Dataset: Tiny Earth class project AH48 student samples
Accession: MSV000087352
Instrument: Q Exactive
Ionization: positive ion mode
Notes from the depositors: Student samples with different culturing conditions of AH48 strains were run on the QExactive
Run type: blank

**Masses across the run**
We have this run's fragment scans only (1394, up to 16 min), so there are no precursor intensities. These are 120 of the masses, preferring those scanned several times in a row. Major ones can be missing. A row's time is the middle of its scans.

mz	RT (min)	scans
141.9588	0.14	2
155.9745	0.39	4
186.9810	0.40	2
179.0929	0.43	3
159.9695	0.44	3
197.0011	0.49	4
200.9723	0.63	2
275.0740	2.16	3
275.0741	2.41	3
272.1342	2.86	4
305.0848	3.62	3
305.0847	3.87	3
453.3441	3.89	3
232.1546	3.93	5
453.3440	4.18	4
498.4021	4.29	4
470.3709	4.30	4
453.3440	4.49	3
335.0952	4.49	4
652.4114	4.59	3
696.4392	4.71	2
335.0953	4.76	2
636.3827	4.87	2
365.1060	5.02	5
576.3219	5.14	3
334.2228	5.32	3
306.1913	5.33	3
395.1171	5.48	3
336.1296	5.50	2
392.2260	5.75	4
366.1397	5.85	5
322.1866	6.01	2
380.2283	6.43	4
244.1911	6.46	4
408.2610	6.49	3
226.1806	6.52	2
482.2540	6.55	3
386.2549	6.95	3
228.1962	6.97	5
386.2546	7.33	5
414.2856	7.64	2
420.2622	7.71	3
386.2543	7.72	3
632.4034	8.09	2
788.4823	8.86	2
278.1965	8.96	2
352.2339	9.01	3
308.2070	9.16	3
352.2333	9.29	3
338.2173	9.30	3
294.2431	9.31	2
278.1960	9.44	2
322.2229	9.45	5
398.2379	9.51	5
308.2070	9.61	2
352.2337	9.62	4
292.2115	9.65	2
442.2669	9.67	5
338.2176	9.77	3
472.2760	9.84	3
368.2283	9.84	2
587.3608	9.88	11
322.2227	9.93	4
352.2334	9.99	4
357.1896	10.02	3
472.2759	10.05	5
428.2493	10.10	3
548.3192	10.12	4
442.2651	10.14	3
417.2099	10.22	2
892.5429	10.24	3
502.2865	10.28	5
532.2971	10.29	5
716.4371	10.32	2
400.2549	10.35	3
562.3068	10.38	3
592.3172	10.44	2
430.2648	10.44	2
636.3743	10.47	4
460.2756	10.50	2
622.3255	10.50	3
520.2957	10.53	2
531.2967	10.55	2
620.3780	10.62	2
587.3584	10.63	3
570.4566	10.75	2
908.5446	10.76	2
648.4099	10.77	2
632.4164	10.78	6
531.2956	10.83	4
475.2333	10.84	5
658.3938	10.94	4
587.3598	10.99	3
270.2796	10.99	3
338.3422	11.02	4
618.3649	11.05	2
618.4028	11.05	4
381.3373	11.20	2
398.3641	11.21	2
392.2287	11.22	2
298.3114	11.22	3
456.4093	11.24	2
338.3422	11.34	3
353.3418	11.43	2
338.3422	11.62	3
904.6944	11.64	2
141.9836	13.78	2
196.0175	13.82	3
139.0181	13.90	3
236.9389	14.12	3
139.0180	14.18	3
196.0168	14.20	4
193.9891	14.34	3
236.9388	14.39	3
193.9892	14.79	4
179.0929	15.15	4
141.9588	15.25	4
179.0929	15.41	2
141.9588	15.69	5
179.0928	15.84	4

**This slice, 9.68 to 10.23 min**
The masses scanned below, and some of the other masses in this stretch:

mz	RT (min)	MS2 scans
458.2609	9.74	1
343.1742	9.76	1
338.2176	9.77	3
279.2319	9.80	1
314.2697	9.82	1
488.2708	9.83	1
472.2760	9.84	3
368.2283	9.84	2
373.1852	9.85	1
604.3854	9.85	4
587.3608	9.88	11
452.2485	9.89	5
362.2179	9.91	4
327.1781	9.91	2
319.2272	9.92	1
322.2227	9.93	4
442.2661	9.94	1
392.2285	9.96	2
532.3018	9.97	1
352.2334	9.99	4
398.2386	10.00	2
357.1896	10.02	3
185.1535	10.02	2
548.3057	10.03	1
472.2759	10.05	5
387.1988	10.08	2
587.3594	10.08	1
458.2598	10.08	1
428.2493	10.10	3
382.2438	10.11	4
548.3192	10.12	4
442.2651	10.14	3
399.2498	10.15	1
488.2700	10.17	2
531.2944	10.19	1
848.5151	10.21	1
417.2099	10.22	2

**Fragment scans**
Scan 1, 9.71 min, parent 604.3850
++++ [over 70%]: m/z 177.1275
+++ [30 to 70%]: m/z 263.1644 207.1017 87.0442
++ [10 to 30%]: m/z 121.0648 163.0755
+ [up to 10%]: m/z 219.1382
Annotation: Tentatively Cc1cc(CCC(=O)OCCOCCOCCOC(=O)CCc2cc(C)c(O)c(C(C)(C)C)c2)cc(C(C)(C)C)c1O (C34H50O8, [M+NH4]+). Class: Benzene and substituted derivatives.
Structure candidates for C34H50O8 [M+NH4]+, most likely first: Cc1cc(CCC(=O)OCCOCCOCCOC(=O)CCc2cc(C)c(O)c(C(C)(C)C)c2)cc(C(C)(C)C)c1O 0.58; something else 0.42
Fragment ions: 263.1644 C16H23O3+; 219.1382 C14H19O2+; 207.1017 C12H15O3+; 177.1275 C12H17O+; 163.0755 C10H11O2+; 121.0648 C8H9O+; 87.0442 C4H7O2+

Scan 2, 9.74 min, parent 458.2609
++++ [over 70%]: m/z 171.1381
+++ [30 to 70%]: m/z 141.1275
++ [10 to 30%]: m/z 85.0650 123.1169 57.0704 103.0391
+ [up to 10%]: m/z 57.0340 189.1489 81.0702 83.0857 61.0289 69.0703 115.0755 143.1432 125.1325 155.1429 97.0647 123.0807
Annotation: Low-mass fragments fit 123.1169 C9H15+, 103.0391 C4H7O3+, 57.0704 C4H9+, 57.0340 C3H5O+. Tentative formulas, best first: C19H40NO11+, score 0.39.

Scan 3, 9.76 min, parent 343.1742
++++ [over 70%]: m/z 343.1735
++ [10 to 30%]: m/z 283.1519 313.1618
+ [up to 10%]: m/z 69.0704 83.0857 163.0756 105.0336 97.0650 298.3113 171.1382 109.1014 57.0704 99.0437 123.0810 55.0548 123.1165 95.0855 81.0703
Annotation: Likely formula C15H28O7 ([M+Na]+, ion C15H28NaO7+). This ion alone may not settle the call.
Fragment ions: 343.1735 precursor; 313.1618 C14H26NaO6+ loss of CH2O; 283.1519 C13H24NaO5+ loss of C2H4O2; 171.1382 C10H19O2+; 163.0756 C10H11O2+; 123.1165 C9H15+; 123.0810 C8H11O+; 109.1014 C8H13+; 105.0336 C7H5O+; 99.0437 C5H7O2+; 97.0650 C6H9O+; 95.0855 C7H11+; 83.0857 C6H11+; 81.0703 C6H9+; 69.0704 C5H9+; 57.0704 C4H9+; 55.0548 C4H7+

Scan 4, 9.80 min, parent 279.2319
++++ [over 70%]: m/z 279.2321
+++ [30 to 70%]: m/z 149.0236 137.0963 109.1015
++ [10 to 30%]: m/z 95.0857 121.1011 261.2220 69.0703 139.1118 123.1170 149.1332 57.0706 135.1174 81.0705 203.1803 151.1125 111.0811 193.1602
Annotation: Composition C18H31O2+; not identified further.
Fragment ions: 279.2321 precursor; 261.2220 C18H29O+ loss of H2O; 203.1803 C15H23+ loss of C3H8O2; 193.1602 C13H21O+ loss of C5H10O; 151.1125 C10H15O+; 149.1332 C11H17+; 139.1118 C9H15O+; 137.0963 C9H13O+; 135.1174 C10H15+; 123.1170 C9H15+; 121.1011 C9H13+; 111.0811 C7H11O+; 109.1015 C8H13+; 95.0857 C7H11+; 81.0705 C6H9+; 69.0703 C5H9+; 57.0706 C4H9+

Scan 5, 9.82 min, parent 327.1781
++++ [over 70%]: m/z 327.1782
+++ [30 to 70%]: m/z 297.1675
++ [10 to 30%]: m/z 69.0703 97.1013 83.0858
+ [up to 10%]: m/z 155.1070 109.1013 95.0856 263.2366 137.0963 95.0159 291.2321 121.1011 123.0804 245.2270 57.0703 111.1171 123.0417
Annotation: Likely formula C15H28O6 ([M+Na]+, ion C15H28NaO6+). This ion alone may not settle the call.
Fragment ions: 327.1782 precursor; 297.1675 C14H26NaO5+ loss of CH2O; 155.1070 C9H15O2+; 137.0963 C9H13O+; 123.0804 C8H11O+; 123.0417 C5H8NaO2+; 121.1011 C9H13+; 111.1171 C8H15+; 109.1013 C8H13+; 97.1013 C7H13+; 95.0856 C7H11+; 83.0858 C6H11+; 69.0703 C5H9+; 57.0703 C4H9+

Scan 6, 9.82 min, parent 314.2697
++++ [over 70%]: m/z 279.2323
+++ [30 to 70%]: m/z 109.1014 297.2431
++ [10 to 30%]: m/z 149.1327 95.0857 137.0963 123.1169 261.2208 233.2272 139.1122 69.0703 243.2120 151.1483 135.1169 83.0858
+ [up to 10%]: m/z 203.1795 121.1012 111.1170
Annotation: Likely formula C18H32O3 ([M+NH4]+, ion C18H36NO3+).
Fragment ions: 297.2431 C18H33O3+ loss of NH3; 279.2323 C18H31O2+ loss of H2O + NH3; 261.2208 C18H29O+ loss of 2 H2O + NH3; 243.2120 C18H27+; 233.2272 C17H29+; 203.1795 C15H23+; 151.1483 C11H19+; 149.1327 C11H17+; 139.1122 C9H15O+; 137.0963 C9H13O+; 135.1169 C10H15+; 123.1169 C9H15+; 121.1012 C9H13+; 111.1170 C8H15+; 109.1014 C8H13+; 95.0857 C7H11+; 83.0858 C6H11+; 69.0703 C5H9+

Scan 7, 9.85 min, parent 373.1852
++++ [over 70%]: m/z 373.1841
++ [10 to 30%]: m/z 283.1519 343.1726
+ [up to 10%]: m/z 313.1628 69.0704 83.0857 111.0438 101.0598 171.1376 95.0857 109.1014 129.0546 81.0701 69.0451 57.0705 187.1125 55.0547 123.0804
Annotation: Likely formula C16H30O8 ([M+Na]+, ion C16H30NaO8+). This ion alone may not settle the call.
Fragment ions: 373.1841 precursor; 343.1726 C15H28NaO7+ loss of CH2O; 313.1628 C14H26NaO6+ loss of C2H4O2; 187.1125 C13H15O+; 171.1376 C10H19O2+; 129.0546 C6H9O3+; 123.0804 C8H11O+; 111.0438 C6H7O2+; 109.1014 C8H13+; 101.0598 C5H9O2+; 95.0857 C7H11+; 83.0857 C6H11+; 81.0701 C6H9+; 69.0704 C5H9+; 57.0705 C4H9+; 55.0547 C4H7+

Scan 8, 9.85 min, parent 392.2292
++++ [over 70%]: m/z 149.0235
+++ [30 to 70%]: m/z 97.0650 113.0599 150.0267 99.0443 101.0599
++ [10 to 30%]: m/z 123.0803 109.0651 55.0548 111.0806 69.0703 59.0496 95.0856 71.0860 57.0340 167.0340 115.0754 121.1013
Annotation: Best ion formula, uncertain: C18H34NO8+.
Fragment ions: 167.0340 C8H7O4+; 149.0235 C8H5O3+; 123.0803 C8H11O+; 121.1013 C9H13+; 115.0754 C6H11O2+; 113.0599 C6H9O2+; 111.0806 C7H11O+; 109.0651 C7H9O+; 101.0599 C5H9O2+; 99.0443 C5H7O2+; 97.0650 C6H9O+; 95.0856 C7H11+; 71.0860 C5H11+; 69.0703 C5H9+; 59.0496 C3H7O+; 57.0340 C3H5O+; 55.0548 C4H7+

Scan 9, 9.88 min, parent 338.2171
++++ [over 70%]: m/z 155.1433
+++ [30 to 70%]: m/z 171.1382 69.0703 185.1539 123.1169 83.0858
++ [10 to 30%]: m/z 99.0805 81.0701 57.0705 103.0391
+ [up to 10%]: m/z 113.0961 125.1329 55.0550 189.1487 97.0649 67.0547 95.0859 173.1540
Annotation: Appears at about the same time as scan 3, and the two masses fit one molecule, C15H28O7, as [M+Na]+ there and [M+NH4]+ here. The ion is then C15H32NO7+.
Fragment ions: 189.1487 C10H21O3+; 185.1539 C11H21O2+; 173.1540 C10H21O2+; 171.1382 C10H19O2+; 155.1433 C10H19O+; 125.1329 C9H17+; 123.1169 C9H15+; 113.0961 C7H13O+; 103.0391 C4H7O3+; 99.0805 C6H11O+; 97.0649 C6H9O+; 95.0859 C7H11+; 83.0858 C6H11+; 81.0701 C6H9+; 69.0703 C5H9+; 67.0547 C5H7+; 57.0705 C4H9+; 55.0550 C4H7+

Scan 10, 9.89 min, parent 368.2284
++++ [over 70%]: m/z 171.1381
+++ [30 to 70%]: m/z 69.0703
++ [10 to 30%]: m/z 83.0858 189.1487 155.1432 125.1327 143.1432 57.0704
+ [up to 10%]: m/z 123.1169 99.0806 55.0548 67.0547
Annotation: Appears at about the same time as scan 7, and the two masses fit one molecule, C16H30O8, as [M+Na]+ there and [M+NH4]+ here. That would make the ion C16H34NO8+.
Fragment ions: 189.1487 C10H21O3+; 171.1381 C10H19O2+; 155.1432 C10H19O+; 143.1432 C9H19O+; 125.1327 C9H17+; 123.1169 C9H15+; 99.0806 C6H11O+; 83.0858 C6H11+; 69.0703 C5H9+; 57.0704 C4H9+

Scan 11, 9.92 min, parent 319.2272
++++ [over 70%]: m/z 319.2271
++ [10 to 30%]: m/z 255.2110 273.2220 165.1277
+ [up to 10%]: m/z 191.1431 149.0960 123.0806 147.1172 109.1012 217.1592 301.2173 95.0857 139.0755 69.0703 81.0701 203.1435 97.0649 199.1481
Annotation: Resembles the [M+H-H2O]+ spectrum of 7-hydroxy-1,4a-dimethyl-9-oxo-7-propan-2-yl-2,3,4,4b,5,6,10,10a-octahydrophenanthrene-1-carboxylic acid (CC(C)C1(O)C=C2C(=O)CC3C(C)(C(=O)O)CCCC3(C)C2CC1, m/z 317.2111); the precursor differs by +H2. Ion formula C20H31O3+. The scaffold is a hypothesis.
Fragment ions: 319.2271 precursor; 301.2173 C20H29O2+ loss of H2O; 273.2220 C19H29O+ loss of CH2O2; 255.2110 C19H27+ loss of CH2O2 + H2O; 217.1592 C15H21O+; 203.1435 C14H19O+; 199.1481 C15H19+; 191.1431 C13H19O+; 165.1277 C11H17O+; 149.0960 C10H13O+; 147.1172 C11H15+; 139.0755 C8H11O2+; 109.1012 C8H13+; 95.0857 C7H11+; 81.0701 C6H9+

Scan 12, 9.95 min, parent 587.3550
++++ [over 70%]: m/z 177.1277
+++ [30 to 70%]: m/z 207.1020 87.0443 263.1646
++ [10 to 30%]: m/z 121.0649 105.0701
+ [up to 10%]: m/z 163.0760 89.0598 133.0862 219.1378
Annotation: [M+H]+ of C34H50O8; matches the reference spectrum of Cc1cc(CCC(=O)OCCOCCOCCOC(=O)CCc2cc(C)c(O)c(C(C)(C)C)c2)cc(C(C)(C)C)c1O.
Fragment ions: 263.1646 C16H23O3+ (*CCOC(=O)CCc1cc(C)c(O)c(C(C)(C)C)c1); 219.1378 C14H19O2+ (*C(=O)CCc1cc(C)c(O)c(C(C)(C)C)c1); 207.1020 C12H15O3+; 177.1277 C12H17O+ (*Cc1cc(C)c(O)c(C(C)(C)C)c1); 163.0760 C10H11O2+; 121.0649 C8H9O+; 87.0443 C4H7O2+

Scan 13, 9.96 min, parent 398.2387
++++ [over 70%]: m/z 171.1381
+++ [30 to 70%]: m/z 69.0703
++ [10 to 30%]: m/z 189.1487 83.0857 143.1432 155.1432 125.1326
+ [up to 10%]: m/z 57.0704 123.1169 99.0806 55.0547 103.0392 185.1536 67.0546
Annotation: Low-mass fragments fit 125.1326 C9H17+, 83.0857 C6H11+, 69.0703 C5H9+, 57.0704 C4H9+. Tentative formulas, best first: C17H36NO9+, score 0.34; C21H36NO4S+, score 0.12.

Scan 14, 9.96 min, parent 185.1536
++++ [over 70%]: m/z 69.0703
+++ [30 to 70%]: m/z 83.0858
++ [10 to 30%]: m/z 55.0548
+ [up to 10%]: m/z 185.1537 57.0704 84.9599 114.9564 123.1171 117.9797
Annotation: Likely formula C11H20O2 ([M+H]+, ion C11H21O2+).
Structure candidates for C11H20O2 [M+H]+, most likely first: 6E-Nonenyl acetate, CCC=CCCCCCOC(C)=O 0.05; 3,7-dimethyloct-6-en-1-yl formate, CC(C)=CCCC(C)CCOC=O 0.05; something else 0.90
Fragment ions: 185.1537 precursor; 83.0858 C6H11+; 69.0703 C5H9+; 57.0704 C4H9+; 55.0548 C4H7+

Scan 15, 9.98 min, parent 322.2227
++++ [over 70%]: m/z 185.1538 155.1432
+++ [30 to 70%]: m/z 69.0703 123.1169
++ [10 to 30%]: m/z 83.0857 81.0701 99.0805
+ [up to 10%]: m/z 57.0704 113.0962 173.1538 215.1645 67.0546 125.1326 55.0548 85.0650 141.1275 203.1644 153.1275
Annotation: Comes out with scan 5, and together they fit one molecule, C15H28O6, as [M+Na]+ there and [M+NH4]+ here. So this ion is probably C15H32NO6+.
Structure candidates for C15H28O6 [M+NH4]+, most likely first: 9-(acetyloxymethoxy)nonoxymethyl acetate, CC(=O)OCOCCCCCCCCCOCOC(C)=O 0.16; something else 0.84
Fragment ions: 215.1645 C12H23O3+; 185.1538 C11H21O2+; 173.1538 C10H21O2+; 155.1432 C10H19O+; 125.1326 C9H17+; 123.1169 C9H15+; 113.0962 C7H13O+; 99.0805 C6H11O+; 85.0650 C5H9O+; 83.0857 C6H11+; 81.0701 C6H9+; 69.0703 C5H9+; 67.0546 C5H7+; 57.0704 C4H9+; 55.0548 C4H7+

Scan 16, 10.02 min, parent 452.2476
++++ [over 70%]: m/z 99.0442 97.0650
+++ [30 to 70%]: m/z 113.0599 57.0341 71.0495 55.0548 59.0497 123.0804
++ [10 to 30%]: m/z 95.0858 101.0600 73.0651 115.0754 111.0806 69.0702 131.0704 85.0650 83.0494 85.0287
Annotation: Best ion formula, uncertain: C20H38NO10+. A better scan would help confirm this.
Fragment ions: 131.0704 C6H11O3+; 123.0804 C8H11O+; 115.0754 C6H11O2+; 113.0599 C6H9O2+; 111.0806 C7H11O+; 101.0600 C5H9O2+; 99.0442 C5H7O2+; 97.0650 C6H9O+; 95.0858 C7H11+; 85.0650 C5H9O+; 85.0287 C4H5O2+; 83.0494 C5H7O+; 73.0651 C4H9O+; 71.0495 C4H7O+; 69.0702 C5H9+; 59.0497 C3H7O+; 57.0341 C3H5O+; 55.0548 C4H7+

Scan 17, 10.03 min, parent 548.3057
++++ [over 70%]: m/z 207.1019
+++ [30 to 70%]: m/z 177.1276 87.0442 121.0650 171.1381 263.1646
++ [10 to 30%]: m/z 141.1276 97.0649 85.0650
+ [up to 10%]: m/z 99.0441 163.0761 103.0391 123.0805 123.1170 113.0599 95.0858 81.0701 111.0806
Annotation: Low-mass fragments fit 123.1170 C9H15+, 103.0391 C4H7O3+, 95.0858 C7H11+, 87.0442 C4H7O2+. Tentative formulas, best first: C26H46NO11+, score 0.14.

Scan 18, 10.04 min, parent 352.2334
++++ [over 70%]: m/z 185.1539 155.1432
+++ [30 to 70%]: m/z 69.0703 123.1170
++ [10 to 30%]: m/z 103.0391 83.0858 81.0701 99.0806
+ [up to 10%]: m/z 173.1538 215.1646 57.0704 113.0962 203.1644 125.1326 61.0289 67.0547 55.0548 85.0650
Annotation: Likely formula C16H30O7 ([M+NH4]+, ion C16H34NO7+).
Fragment ions: 215.1646 C12H23O3+; 203.1644 C11H23O3+; 185.1539 C11H21O2+; 173.1538 C10H21O2+; 155.1432 C10H19O+; 125.1326 C9H17+; 123.1170 C9H15+; 113.0962 C7H13O+; 103.0391 C4H7O3+; 99.0806 C6H11O+; 83.0858 C6H11+; 81.0701 C6H9+; 69.0703 C5H9+; 67.0547 C5H7+; 61.0289 C2H5O2+; 57.0704 C4H9+

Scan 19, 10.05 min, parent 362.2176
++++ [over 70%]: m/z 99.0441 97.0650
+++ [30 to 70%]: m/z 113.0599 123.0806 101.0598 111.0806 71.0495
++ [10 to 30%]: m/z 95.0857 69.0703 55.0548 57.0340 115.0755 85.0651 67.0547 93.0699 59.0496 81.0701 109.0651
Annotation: Likely formula C17H28O7 ([M+NH4]+, ion C17H32NO7+).
Fragment ions: 123.0806 C8H11O+; 115.0755 C6H11O2+; 113.0599 C6H9O2+; 111.0806 C7H11O+; 109.0651 C7H9O+; 101.0598 C5H9O2+; 99.0441 C5H7O2+; 97.0650 C6H9O+; 95.0857 C7H11+; 93.0699 C7H9+; 85.0651 C5H9O+; 81.0701 C6H9+; 71.0495 C4H7O+; 69.0703 C5H9+; 67.0547 C5H7+; 59.0496 C3H7O+; 57.0340 C3H5O+; 55.0548 C4H7+

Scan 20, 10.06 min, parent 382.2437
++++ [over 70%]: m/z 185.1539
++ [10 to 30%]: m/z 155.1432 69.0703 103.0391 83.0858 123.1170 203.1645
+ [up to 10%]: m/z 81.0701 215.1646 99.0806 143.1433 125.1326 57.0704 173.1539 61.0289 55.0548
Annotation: Likely formula C17H32O8 ([M+NH4]+, ion C17H36NO8+).
Fragment ions: 215.1646 C12H23O3+; 203.1645 C11H23O3+; 185.1539 C11H21O2+; 155.1432 C10H19O+; 143.1433 C9H19O+; 125.1326 C9H17+; 123.1170 C9H15+; 103.0391 C4H7O3+; 99.0806 C6H11O+; 83.0858 C6H11+; 81.0701 C6H9+; 69.0703 C5H9+

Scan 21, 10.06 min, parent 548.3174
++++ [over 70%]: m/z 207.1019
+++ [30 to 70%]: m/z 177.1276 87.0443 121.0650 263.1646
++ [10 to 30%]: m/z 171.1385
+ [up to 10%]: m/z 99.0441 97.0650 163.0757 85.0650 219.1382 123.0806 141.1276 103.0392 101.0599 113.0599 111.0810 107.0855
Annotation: Tentatively Cc1cc(CCC(=O)OCCOCCOCCOC(=O)CCc2cc(C)c(O)c(C(C)(C)C)c2)ccc1O (C30H42O8, [M+NH4]+). A better scan would help confirm this.
Structure candidates for C30H42O8 [M+NH4]+, most likely first: Cc1cc(CCC(=O)OCCOCCOCCOC(=O)CCc2cc(C)c(O)c(C(C)(C)C)c2)ccc1O 0.67; something else 0.33
Fragment ions: 263.1646 C16H23O3+; 219.1382 C14H19O2+; 207.1019 C12H15O3+; 177.1276 C12H17O+; 171.1385 C10H19O2+; 163.0757 C10H11O2+; 141.1276 C9H17O+; 123.0806 C8H11O+; 121.0650 C8H9O+; 99.0441 C5H7O2+; 97.0650 C6H9O+; 87.0443 C4H7O2+; 85.0650 C5H9O+

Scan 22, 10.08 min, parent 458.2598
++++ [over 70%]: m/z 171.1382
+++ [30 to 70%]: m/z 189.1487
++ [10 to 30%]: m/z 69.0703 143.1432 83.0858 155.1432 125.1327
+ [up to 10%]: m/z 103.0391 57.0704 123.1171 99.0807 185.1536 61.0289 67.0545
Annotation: Low-mass fragments fit 125.1327 C9H17+, 103.0391 C4H7O3+, 83.0858 C6H11+, 69.0703 C5H9+, 57.0704 C4H9+. Tentative formulas, best first: C19H40NO11+, score 0.39.

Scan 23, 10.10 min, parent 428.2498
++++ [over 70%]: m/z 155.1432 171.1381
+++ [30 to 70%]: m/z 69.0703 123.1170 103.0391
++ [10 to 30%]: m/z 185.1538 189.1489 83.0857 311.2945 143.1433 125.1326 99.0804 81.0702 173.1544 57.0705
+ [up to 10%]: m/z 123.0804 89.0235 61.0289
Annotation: Best ion formula, uncertain: C18H38NO10+. The call may need more than this one scan.
Fragment ions: 189.1489 C10H21O3+; 185.1538 C11H21O2+; 173.1544 C10H21O2+; 171.1381 C10H19O2+; 155.1432 C10H19O+; 143.1433 C9H19O+; 125.1326 C9H17+; 123.1170 C9H15+; 123.0804 C8H11O+; 103.0391 C4H7O3+; 99.0804 C6H11O+; 89.0235 C3H5O3+; 83.0857 C6H11+; 81.0702 C6H9+; 69.0703 C5H9+; 61.0289 C2H5O2+; 57.0705 C4H9+

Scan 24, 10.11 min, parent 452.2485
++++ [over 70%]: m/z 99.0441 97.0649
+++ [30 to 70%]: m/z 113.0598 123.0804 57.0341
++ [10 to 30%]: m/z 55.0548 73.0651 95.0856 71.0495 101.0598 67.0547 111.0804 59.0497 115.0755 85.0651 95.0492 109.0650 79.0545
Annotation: Low-mass fragments fit 95.0856 C7H11+, 79.0545 C6H7+, 67.0547 C5H7+, 59.0497 C3H7O+, 57.0341 C3H5O+, 55.0548 C4H7+. Tentative formulas, best first: C20H38NO10+, score 0.33.

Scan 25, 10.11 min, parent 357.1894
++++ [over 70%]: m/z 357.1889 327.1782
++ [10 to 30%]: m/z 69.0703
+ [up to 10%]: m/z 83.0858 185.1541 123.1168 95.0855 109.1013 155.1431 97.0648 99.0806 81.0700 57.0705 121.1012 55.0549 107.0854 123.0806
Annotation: Elutes with scan 18, and together they fit one molecule, C16H30O7, as [M+NH4]+ there and [M+Na]+ here. The ion is then C16H30NaO7+.
Fragment ions: 357.1889 precursor; 327.1782 C15H28NaO6+ loss of CH2O; 185.1541 C11H21O2+; 123.1168 C9H15+; 109.1013 C8H13+; 95.0855 C7H11+; 83.0858 C6H11+; 69.0703 C5H9+

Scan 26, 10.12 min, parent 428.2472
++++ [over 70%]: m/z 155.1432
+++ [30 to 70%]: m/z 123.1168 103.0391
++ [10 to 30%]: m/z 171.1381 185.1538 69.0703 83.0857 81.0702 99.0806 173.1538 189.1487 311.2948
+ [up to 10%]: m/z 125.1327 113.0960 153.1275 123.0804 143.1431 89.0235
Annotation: Low-mass fragments fit 125.1327 C9H17+, 103.0391 C4H7O3+, 83.0857 C6H11+, 81.0702 C6H9+, 69.0703 C5H9+. Tentative formulas, best first: C22H38NO5S+, score 0.39.

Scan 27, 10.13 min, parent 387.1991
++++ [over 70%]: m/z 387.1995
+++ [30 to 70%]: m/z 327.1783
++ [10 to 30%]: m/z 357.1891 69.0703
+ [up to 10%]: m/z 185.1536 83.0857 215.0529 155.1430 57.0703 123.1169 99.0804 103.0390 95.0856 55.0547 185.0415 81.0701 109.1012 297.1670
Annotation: Best ion formula, uncertain: C17H32NaO8+.
Fragment ions: 387.1995 precursor; 357.1891 C16H30NaO7+ loss of CH2O; 327.1783 C15H28NaO6+ loss of C2H4O2; 215.0529 C7H12NaO6+; 185.1536 C11H21O2+; 155.1430 C10H19O+; 83.0857 C6H11+; 69.0703 C5H9+; 57.0703 C4H9+

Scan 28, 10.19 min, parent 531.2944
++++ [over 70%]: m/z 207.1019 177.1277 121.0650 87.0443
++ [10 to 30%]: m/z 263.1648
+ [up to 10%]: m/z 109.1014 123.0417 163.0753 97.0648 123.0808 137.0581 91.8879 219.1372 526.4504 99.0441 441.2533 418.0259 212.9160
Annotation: Elutes with scan 21, and the two masses fit one molecule, C30H42O8, as [M+NH4]+ there and [M+H]+ here. Likely Cc1cc(CCC(=O)OCCOCCOCCOC(=O)CCc2cc(C)c(O)c(C(C)(C)C)c2)ccc1O (C30H42O8, [M+H]+).
Structure candidates for C30H42O8 [M+H]+, most likely first: Cc1cc(CCC(=O)OCCOCCOCCOC(=O)CCc2cc(C)c(O)c(C(C)(C)C)c2)ccc1O 0.71; something else 0.29
Fragment ions: 263.1648 C16H23O3+ (*CCOC(=O)CCc1cc(C)c(O)c(C(C)(C)C)c1); 207.1019 C12H15O3+ (*CCOC(=O)CCc1ccc(O)c(C)c1); 177.1277 C12H17O+ (*Cc1cc(C)c(O)c(C(C)(C)C)c1); 163.0753 C10H11O2+ (*C(=O)CCc1ccc(O)c(C)c1); 121.0650 C8H9O+ (*Cc1ccc(O)c(C)c1); 109.1014 C8H13+; 97.0648 C6H9O+; 87.0443 C4H7O2+

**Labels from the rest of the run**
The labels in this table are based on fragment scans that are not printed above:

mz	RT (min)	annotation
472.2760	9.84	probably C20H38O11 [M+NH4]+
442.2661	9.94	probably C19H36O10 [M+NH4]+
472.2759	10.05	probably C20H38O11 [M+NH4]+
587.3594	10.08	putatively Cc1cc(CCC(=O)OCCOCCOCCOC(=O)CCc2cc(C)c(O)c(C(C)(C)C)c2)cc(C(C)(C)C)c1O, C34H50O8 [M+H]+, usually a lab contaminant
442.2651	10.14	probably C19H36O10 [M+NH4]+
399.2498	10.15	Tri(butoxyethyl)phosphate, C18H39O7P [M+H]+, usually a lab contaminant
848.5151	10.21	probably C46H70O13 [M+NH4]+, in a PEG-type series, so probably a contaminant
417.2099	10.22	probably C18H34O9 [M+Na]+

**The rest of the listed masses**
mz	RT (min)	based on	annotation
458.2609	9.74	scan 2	unlabelled
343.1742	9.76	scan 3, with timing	probably [M+Na]+ of the molecule that gives 338.2176 (C15H28O7)
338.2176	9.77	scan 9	probably C15H28O7 [M+NH4]+
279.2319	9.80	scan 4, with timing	probably [M+H-H2O]+ of the molecule that gives 314.2697 (C18H32O3)
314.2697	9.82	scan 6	probably C18H32O3 [M+NH4]+
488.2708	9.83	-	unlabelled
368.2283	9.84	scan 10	probably C16H30O8 [M+NH4]+
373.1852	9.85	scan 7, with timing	probably [M+Na]+ of the molecule that gives 368.2283 (C16H30O8)
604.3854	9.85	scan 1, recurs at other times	tentatively Cc1cc(CCC(=O)OCCOCCOCCOC(=O)CCc2cc(C)c(O)c(C(C)(C)C)c2)cc(C(C)(C)C)c1O, C34H50O8 [M+NH4]+, usually a lab contaminant (perhaps background, or a peak's tail)
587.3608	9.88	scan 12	putatively Cc1cc(CCC(=O)OCCOCCOCCOC(=O)CCc2cc(C)c(O)c(C(C)(C)C)c2)cc(C(C)(C)C)c1O, C34H50O8 [M+H]+, usually a lab contaminant
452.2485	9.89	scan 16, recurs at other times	tentatively C20H38NO10+ (perhaps background, or a peak's tail)
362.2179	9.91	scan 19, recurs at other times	probably C17H28O7 [M+NH4]+ (perhaps background, or a peak's tail)
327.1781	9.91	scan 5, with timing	probably [M+Na]+ of the molecule that gives 322.2227 (C15H28O6)
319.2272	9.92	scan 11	C20H31O3+
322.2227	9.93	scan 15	probably C15H28O6 [M+NH4]+
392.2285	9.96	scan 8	tentatively C18H34NO8+
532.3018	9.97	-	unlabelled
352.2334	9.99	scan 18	probably C16H30O7 [M+NH4]+
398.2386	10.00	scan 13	unlabelled
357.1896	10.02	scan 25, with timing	probably [M+Na]+ of the molecule that gives 352.2334 (C16H30O7)
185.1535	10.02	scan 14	probably C11H20O2 [M+H]+
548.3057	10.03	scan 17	unlabelled
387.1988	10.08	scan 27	tentatively C17H32NaO8+
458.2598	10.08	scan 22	unlabelled
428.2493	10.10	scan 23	tentatively C18H38NO10+
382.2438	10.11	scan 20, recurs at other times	probably C17H32O8 [M+NH4]+ (perhaps background, or a peak's tail)
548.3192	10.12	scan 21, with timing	probably [M+NH4]+ of the molecule that gives 531.2944 (C30H42O8), usually a lab contaminant
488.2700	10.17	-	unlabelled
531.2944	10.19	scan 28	likely Cc1cc(CCC(=O)OCCOCCOCCOC(=O)CCc2cc(C)c(O)c(C(C)(C)C)c2)ccc1O, C30H42O8 [M+H]+, usually a lab contaminant

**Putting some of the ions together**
- At 9.77 min, 2 masses probably come from one molecule, C15H28O7: 338.2176 [M+NH4]+ and 343.1742 [M+Na]+.
- At 9.82 min, 2 masses probably come from one molecule, C18H32O3: 314.2697 [M+NH4]+ and 279.2319 [M+H-H2O]+.
- At 9.84 min, 2 masses probably come from one molecule, C16H30O8: 368.2283 [M+NH4]+ and 373.1852 [M+Na]+.
- At 9.93 min, 2 masses probably come from one molecule, C15H28O6: 322.2227 [M+NH4]+ and 327.1781 [M+Na]+.
- At 9.99 min, 2 masses probably come from one molecule, C16H30O7: 352.2334 [M+NH4]+ and 357.1896 [M+Na]+.
- At 10.19 min, 2 masses probably come from one molecule, likely Cc1cc(CCC(=O)OCCOCCOCCOC(=O)CCc2cc(C)c(O)c(C(C)(C)C)c2)ccc1O (C30H42O8), usually a lab contaminant: 531.2944 [M+H]+ and 548.3192 [M+NH4]+.